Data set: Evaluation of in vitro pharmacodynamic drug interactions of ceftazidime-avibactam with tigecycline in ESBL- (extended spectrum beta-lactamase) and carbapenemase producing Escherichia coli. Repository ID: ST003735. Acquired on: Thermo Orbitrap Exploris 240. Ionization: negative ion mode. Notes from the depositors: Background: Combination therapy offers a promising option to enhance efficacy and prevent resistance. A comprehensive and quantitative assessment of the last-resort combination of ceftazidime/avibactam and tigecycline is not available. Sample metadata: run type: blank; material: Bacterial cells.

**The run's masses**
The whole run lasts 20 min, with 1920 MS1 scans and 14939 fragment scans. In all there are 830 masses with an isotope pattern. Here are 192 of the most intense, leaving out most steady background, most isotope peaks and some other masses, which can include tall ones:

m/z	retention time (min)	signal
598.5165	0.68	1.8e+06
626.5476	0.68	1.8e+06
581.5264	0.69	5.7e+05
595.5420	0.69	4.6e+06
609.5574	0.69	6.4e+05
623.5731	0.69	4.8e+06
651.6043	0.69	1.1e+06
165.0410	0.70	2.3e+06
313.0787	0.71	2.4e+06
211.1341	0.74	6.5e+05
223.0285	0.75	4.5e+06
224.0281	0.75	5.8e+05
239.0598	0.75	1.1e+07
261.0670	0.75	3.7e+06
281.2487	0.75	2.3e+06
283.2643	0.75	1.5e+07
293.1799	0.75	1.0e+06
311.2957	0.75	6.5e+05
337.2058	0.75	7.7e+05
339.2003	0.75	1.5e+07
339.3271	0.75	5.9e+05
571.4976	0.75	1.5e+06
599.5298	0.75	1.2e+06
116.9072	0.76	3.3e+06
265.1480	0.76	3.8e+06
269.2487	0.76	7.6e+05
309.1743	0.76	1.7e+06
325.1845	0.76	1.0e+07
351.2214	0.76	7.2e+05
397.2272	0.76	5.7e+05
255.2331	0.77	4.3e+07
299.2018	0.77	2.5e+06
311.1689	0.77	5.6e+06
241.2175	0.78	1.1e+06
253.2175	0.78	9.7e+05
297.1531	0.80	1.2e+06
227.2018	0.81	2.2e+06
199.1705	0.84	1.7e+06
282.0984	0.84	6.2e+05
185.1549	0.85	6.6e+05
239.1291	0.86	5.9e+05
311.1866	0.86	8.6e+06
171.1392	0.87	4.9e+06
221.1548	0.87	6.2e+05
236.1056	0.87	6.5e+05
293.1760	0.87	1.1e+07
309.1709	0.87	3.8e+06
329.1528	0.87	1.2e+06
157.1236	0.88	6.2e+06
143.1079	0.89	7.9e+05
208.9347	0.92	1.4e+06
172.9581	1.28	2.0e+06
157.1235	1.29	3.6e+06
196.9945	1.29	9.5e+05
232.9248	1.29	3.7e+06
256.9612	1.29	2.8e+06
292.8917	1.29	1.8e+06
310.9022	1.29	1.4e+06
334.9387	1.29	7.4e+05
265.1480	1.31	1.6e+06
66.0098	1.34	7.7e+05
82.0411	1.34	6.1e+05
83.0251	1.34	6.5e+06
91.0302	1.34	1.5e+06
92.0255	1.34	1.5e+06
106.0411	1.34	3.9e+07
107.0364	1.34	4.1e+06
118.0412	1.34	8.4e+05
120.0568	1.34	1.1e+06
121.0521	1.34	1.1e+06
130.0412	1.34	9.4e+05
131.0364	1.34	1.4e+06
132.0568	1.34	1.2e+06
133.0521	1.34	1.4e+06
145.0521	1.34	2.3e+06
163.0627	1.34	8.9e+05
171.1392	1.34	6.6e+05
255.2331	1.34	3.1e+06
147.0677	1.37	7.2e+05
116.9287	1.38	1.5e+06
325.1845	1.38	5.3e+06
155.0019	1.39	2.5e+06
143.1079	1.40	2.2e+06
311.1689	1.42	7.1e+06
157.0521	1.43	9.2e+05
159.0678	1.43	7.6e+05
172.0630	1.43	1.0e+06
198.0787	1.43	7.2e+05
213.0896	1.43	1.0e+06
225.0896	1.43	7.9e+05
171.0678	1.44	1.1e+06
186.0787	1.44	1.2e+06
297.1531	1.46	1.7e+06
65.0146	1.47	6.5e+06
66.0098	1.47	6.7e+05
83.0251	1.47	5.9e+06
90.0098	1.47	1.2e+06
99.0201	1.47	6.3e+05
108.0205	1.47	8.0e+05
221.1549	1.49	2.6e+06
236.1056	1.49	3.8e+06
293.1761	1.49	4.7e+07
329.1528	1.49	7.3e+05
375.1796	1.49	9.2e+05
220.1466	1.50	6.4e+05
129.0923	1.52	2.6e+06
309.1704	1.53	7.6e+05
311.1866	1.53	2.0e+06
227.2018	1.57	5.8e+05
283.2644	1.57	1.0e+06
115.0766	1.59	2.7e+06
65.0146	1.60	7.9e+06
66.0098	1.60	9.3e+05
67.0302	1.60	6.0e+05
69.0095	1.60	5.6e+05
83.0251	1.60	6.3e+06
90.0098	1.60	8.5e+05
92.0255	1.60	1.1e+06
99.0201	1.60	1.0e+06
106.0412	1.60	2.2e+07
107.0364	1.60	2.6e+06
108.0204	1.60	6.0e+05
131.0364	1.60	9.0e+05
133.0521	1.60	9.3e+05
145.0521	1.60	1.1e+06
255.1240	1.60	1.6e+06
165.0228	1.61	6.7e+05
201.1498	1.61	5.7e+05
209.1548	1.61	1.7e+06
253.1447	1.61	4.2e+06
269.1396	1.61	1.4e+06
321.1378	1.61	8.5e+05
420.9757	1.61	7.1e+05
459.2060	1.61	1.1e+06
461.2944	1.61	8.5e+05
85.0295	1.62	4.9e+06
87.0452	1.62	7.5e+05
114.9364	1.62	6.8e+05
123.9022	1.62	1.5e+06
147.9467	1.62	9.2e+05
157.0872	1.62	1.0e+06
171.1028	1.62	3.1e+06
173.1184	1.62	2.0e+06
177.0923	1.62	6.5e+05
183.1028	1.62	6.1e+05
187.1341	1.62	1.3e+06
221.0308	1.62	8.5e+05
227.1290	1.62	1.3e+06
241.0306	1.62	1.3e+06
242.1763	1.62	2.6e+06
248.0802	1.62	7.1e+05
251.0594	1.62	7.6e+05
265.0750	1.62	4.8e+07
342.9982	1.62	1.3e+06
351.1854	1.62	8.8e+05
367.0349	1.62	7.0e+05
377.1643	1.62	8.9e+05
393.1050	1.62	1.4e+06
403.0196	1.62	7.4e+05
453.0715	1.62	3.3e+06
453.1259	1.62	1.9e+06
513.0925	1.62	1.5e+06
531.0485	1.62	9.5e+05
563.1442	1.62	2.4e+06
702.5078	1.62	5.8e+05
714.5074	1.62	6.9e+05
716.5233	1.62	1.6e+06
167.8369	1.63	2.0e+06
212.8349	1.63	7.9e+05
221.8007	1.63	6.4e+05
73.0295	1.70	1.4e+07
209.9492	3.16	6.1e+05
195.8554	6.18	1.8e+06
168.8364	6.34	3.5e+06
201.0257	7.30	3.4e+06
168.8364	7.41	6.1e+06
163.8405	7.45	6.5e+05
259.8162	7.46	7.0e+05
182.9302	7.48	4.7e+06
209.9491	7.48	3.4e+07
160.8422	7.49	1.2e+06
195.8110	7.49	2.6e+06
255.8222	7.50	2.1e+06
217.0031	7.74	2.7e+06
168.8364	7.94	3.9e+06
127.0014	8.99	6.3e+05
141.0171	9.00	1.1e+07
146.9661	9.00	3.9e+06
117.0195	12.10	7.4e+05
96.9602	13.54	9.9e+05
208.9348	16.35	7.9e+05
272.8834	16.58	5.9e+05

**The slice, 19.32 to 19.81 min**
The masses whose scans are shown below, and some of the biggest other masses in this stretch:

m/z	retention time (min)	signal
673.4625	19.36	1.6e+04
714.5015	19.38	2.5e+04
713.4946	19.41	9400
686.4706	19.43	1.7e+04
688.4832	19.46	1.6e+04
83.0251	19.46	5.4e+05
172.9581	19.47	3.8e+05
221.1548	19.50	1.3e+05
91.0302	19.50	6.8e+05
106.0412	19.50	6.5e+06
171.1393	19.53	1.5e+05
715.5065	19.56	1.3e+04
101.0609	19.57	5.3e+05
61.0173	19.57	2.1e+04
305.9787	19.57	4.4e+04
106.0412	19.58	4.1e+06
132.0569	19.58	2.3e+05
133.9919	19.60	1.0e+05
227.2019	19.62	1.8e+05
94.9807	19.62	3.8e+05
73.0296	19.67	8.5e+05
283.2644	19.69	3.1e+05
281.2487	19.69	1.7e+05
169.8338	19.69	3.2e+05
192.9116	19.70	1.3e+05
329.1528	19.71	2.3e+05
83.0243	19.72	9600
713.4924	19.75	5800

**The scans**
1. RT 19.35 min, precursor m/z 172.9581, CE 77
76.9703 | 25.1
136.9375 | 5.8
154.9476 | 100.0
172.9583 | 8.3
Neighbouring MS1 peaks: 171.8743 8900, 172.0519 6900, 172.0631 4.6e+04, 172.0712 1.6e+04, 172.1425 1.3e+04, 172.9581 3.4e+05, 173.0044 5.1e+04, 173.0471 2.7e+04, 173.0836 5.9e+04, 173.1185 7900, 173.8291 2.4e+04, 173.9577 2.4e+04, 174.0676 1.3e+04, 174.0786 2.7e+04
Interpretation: Best ion formula, uncertain: C2H5O5S2-. A better scan would help confirm this.
Assigned peaks: 172.9583: C2H5O5S2- precursor; 154.9476: C2H3O4S2- (H2O lost); 136.9375: C2HO3S2- (2 H2O lost); 76.9703: CHO2S- (CH4O3S lost)

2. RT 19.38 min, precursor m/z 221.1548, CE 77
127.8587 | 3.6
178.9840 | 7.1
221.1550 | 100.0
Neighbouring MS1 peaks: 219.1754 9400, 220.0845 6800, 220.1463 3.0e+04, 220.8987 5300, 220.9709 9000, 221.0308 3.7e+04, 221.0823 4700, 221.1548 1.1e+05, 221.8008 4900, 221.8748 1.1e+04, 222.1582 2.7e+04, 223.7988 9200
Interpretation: The ion is C14H21O2-. A better scan would help confirm this.

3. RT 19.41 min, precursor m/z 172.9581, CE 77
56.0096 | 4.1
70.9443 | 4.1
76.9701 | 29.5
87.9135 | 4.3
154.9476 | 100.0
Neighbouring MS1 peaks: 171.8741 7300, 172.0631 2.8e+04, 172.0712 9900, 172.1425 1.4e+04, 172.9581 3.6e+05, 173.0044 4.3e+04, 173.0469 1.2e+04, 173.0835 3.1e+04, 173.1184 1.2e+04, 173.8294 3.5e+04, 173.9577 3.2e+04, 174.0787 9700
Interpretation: Best ion formula, uncertain: C2H5O5S2-. A better scan would help confirm this.
Assigned peaks: 154.9476: C2H3O4S2- (H2O lost); 76.9701: CHO2S- (CH4O3S lost)

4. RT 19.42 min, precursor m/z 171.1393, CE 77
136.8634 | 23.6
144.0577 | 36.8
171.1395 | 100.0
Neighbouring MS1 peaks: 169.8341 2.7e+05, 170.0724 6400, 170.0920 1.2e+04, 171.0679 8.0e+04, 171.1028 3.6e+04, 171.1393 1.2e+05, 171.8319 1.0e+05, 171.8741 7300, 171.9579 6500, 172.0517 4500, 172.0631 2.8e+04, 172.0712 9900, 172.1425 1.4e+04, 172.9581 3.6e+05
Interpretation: The ion is C10H19O2-. A better scan would help confirm this.

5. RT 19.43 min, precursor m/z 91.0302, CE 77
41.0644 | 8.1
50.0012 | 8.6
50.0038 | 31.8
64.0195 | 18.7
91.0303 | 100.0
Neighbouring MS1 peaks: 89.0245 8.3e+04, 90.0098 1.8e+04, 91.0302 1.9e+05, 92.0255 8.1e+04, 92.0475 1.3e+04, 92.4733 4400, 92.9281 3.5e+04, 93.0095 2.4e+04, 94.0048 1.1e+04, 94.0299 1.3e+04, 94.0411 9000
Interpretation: Likely formula C5H4N2 ([M-H]-, ion C5H3N2-).
Assigned peaks: 91.0303: C5H3N2- precursor; 64.0195: C4H2N- (HCN lost); 50.0038: C3N- (C2H3N lost)
Ranked candidates for C5H4N2 [M-H]-: Pyrrole-2-carbonitrile, N#Cc1ccc[nH]1: 0.26; 1H-pyrrole-3-carbonitrile, N#Cc1cc[nH]c1: 0.03; other: 0.71

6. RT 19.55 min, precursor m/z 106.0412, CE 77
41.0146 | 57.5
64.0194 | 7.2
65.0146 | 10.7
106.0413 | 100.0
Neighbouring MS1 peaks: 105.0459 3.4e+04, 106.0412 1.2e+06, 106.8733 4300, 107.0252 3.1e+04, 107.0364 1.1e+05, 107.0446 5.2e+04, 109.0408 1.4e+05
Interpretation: Likely formula C5H5N3 ([M-H]-, ion C5H4N3-).
Assigned peaks: 106.0413: C5H4N3- precursor; 65.0146: C3HN2- (C2H3N lost); 64.0194: C4H2N- (CH2N2 lost)
Ranked candidates for C5H5N3 [M-H]-: 5-ethynyl-1H-imidazol-2-amine, C#Cc1cnc(N)[nH]1: 0.10; CC(CC#N)=NC#N (in silico): 0.04; other: 0.86

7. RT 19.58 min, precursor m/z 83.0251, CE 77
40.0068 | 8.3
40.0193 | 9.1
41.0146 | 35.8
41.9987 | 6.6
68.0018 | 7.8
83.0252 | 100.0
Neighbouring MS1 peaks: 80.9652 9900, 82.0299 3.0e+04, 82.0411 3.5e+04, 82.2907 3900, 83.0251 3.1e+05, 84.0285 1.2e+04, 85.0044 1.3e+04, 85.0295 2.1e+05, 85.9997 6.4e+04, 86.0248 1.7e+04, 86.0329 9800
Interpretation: Likely formula C3H4N2O ([M-H]-, ion C3H3N2O-).
Assigned peaks: 83.0252: C3H3N2O- precursor; 68.0018: C2N2O-•; 41.9987: CNO- (C2H3N lost); 40.0193: C2H2N- (HNCO lost)
Ranked candidates for C3H4N2O [M-H]-: N-cyanoacetamide, CC(=O)NC#N: 0.31; other: 0.69

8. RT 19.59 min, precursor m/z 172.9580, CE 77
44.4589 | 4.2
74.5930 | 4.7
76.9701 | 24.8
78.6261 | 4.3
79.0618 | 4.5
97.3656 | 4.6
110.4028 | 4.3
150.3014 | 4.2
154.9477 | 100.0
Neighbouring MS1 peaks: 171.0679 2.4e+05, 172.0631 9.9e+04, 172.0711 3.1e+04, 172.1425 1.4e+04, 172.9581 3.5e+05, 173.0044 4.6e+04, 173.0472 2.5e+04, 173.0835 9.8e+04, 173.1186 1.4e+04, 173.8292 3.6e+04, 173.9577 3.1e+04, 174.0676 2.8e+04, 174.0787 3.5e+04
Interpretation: Best ion formula, uncertain: C2H5O5S2-.
Assigned peaks: 154.9477: C2H3O4S2- (H2O lost); 76.9701: CHO2S- (CH4O3S lost)

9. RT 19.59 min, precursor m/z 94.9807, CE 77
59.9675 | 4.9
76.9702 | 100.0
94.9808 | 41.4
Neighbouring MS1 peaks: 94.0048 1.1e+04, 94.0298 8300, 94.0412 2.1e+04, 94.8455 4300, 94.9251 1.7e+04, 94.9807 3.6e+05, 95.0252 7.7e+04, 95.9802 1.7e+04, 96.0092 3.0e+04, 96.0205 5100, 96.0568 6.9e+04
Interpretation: The ion is CH3O3S-.
Assigned peaks: 94.9808: CH3O3S- precursor; 76.9702: CHO2S- (H2O lost)
Ranked candidates for CH4O3S [M-H]-: C=S(=O)(O)O: 0.05; Methanesulfonic acid, CS(=O)(=O)O: 0.05; other: 0.90

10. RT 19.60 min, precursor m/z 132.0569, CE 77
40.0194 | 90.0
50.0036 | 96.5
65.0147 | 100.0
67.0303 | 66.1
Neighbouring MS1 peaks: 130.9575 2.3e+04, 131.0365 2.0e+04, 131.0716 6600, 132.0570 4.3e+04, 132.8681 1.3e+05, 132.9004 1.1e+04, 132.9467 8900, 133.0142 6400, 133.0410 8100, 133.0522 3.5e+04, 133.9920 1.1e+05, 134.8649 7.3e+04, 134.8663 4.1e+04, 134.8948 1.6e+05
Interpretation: Likely formula C7H7N3 ([M-H]-, ion C7H6N3-).
Assigned peaks: 67.0303: C3H3N2- (C4H3N lost); 65.0147: C3HN2- (C4H5N lost); 50.0036: C3N- (C4H6N2 lost); 40.0194: C2H2N- (C5H4N2 lost)

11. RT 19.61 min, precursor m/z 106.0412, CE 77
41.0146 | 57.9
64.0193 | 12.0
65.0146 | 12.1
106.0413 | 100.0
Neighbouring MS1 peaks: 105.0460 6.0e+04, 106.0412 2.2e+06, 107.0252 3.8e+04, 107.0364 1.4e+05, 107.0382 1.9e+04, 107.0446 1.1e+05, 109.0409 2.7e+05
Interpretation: The ion is C5H4N3-.
Assigned peaks: 106.0413: C5H4N3- precursor; 65.0146: C3HN2- (C2H3N lost); 64.0193: C4H2N- (CH2N2 lost)

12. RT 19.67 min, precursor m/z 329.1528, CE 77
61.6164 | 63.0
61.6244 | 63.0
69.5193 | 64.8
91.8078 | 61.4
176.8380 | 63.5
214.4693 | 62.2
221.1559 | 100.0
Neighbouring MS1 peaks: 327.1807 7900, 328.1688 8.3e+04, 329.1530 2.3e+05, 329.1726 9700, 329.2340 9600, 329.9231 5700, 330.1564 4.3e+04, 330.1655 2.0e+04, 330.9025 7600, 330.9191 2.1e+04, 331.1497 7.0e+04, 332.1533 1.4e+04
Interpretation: Best ion formula, uncertain: C17H26ClO4-. This ion alone may not settle the call. Some main peaks are unassigned, so the spectrum may be mixed.

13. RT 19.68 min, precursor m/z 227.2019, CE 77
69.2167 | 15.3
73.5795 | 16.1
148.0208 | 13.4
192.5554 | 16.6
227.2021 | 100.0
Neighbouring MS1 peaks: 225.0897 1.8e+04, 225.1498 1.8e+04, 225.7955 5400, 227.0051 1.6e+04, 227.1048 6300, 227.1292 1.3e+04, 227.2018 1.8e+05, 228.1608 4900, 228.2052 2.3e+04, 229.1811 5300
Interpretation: The ion is C14H27O2-. A better scan would help confirm this.

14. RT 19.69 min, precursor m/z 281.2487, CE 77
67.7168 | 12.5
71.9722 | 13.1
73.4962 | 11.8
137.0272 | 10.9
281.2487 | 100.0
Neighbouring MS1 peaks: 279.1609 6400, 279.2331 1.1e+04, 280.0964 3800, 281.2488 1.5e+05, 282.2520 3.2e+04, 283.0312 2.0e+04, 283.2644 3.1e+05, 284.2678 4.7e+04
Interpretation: The ion is C18H33O2-. A better scan would help confirm this.

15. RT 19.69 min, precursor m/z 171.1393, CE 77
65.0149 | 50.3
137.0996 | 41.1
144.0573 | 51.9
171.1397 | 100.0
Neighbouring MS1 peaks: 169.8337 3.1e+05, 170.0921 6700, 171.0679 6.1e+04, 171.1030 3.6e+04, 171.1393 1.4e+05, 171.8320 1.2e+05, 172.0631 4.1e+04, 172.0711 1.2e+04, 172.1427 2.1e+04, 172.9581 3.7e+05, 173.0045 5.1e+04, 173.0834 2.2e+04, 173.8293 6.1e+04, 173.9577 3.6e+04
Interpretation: The ion is C10H19O2-. A better scan would help confirm this.

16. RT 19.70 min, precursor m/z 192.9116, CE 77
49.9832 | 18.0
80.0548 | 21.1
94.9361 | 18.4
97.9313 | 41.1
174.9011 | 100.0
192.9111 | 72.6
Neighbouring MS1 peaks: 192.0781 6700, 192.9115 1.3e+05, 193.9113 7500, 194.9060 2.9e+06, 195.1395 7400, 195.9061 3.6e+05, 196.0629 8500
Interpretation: Reads as inorganic or metal-containing ion.

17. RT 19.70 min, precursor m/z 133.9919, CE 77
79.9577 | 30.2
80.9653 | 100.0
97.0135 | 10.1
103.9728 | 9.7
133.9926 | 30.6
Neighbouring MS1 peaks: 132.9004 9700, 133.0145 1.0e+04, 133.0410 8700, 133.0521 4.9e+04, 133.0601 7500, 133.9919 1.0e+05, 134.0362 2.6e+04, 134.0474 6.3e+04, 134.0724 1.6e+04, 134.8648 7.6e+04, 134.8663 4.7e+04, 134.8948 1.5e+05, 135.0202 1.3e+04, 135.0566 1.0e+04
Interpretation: [M-H]- of C3H5NO3S, probably 2-cyanoethanesulfonic acid, N#CCCS(=O)(=O)O. A better scan would help confirm this. The spectrum may be mixed.
Assigned peaks: 133.9926: C3H4NO3S- precursor; 80.9653: HO3S- (C3H3N lost)
Ranked candidates for C3H5NO3S [M-H]-: 2-cyanoethanesulfonic acid, N#CCCS(=O)(=O)O: 0.73; other: 0.27

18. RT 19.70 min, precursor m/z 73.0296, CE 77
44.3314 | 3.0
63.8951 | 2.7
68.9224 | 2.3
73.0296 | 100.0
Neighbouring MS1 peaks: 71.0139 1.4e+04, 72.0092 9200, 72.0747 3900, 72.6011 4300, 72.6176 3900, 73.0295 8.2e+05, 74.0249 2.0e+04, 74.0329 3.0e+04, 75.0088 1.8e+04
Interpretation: The ion is C3H5O2-. A better scan would help confirm this.

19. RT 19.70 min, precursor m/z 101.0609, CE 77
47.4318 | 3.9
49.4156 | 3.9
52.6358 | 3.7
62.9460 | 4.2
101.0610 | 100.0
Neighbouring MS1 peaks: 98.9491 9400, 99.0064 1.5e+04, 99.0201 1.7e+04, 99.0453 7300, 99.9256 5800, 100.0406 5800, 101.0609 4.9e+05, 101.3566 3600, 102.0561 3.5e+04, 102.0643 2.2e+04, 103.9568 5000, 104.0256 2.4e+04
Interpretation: Best ion formula, uncertain: C5H9O2-. A better scan would help confirm this.

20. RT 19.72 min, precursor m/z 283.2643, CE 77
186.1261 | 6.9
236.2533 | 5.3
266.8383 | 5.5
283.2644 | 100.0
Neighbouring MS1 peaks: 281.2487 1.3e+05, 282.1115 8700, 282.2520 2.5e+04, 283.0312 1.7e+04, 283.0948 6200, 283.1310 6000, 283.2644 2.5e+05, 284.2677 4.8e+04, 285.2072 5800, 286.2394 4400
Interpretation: The ion is C18H35O2-. A better scan would help confirm this.

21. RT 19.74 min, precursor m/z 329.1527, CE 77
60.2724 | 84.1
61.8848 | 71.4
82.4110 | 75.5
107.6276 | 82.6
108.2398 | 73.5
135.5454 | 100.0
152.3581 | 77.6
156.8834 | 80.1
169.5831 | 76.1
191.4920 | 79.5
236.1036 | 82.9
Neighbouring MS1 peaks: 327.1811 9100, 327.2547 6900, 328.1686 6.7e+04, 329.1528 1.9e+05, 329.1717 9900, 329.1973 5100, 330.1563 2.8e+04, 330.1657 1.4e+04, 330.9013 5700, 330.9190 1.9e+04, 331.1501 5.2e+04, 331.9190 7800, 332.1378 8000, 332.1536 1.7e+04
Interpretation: Best ion formula, uncertain: C17H26ClO4-. This ion alone may not settle the call. Some main peaks are unassigned, so the spectrum may be mixed.

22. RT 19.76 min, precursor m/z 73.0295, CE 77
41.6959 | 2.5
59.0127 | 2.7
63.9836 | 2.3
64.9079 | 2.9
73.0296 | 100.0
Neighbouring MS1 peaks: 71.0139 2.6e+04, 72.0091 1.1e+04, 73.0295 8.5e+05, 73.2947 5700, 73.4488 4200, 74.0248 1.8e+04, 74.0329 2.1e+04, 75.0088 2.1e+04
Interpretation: The ion is C3H5O2-. A better scan would help confirm this.

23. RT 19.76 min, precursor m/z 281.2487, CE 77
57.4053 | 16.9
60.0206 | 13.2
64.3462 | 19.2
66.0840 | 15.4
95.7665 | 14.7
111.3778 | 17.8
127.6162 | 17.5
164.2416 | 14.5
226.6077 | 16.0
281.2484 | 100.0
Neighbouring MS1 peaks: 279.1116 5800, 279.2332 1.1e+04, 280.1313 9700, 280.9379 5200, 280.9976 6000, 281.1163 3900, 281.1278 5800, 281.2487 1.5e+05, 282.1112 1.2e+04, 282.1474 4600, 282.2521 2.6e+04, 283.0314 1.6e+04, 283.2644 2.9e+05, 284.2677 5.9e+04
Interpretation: The ion is C18H33O2-. A better scan would help confirm this. Some main peaks are unassigned, so the spectrum may be mixed.

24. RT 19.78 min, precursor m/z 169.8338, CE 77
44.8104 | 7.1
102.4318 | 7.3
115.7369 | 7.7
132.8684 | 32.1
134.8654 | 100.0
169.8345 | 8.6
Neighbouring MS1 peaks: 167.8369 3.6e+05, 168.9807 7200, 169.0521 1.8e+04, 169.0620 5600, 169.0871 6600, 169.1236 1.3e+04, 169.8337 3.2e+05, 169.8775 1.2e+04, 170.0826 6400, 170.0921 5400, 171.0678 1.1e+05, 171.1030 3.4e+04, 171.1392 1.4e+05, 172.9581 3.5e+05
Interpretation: Reads as inorganic or metal-containing ion. A better scan would help confirm this.

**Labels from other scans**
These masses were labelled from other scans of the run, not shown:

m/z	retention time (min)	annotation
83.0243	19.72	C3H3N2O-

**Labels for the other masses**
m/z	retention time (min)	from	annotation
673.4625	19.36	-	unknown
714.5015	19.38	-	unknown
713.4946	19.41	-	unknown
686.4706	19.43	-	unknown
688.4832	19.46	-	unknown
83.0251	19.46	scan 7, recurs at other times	probably C3H4N2O [M-H]- (perhaps background, or a peak's tail)
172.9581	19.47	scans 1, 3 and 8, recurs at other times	tentatively C2H5O5S2- (perhaps background, or a peak's tail)
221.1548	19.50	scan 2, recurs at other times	probably C14H21O2- (perhaps background, or a peak's tail)
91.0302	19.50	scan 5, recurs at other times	probably C5H4N2 [M-H]- (perhaps background, or a peak's tail)
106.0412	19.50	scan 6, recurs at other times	probably C5H5N3 [M-H]- (perhaps background, or a peak's tail)
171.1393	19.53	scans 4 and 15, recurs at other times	probably C10H19O2- (perhaps background, or a peak's tail)
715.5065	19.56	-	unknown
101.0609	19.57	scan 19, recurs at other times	tentatively C5H9O2- (perhaps background, or a peak's tail)
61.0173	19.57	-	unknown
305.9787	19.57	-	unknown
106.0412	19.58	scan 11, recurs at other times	C5H4N3- (perhaps background, or a peak's tail)
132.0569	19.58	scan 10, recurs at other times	probably C7H7N3 [M-H]- (perhaps background, or a peak's tail)
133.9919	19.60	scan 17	likely 2-cyanoethanesulfonic acid, C3H5NO3S [M-H]- (the spectrum may be mixed)
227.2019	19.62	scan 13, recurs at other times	probably C14H27O2- (perhaps background, or a peak's tail)
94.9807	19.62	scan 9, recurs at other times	CH3O3S- (perhaps background, or a peak's tail)
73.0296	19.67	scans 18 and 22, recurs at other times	probably C3H5O2- (perhaps background, or a peak's tail)
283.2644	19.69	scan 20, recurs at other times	probably C18H35O2- (perhaps background, or a peak's tail)
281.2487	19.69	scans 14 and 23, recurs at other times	probably C18H33O2- (perhaps background, or a peak's tail)
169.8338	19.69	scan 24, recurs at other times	probably an inorganic or metal-containing ion (perhaps background, or a peak's tail)
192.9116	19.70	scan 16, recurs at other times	probably an inorganic or metal-containing ion (perhaps background, or a peak's tail)
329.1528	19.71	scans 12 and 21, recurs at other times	tentatively C17H26ClO4- (the spectrum may be mixed) (perhaps background, or a peak's tail)
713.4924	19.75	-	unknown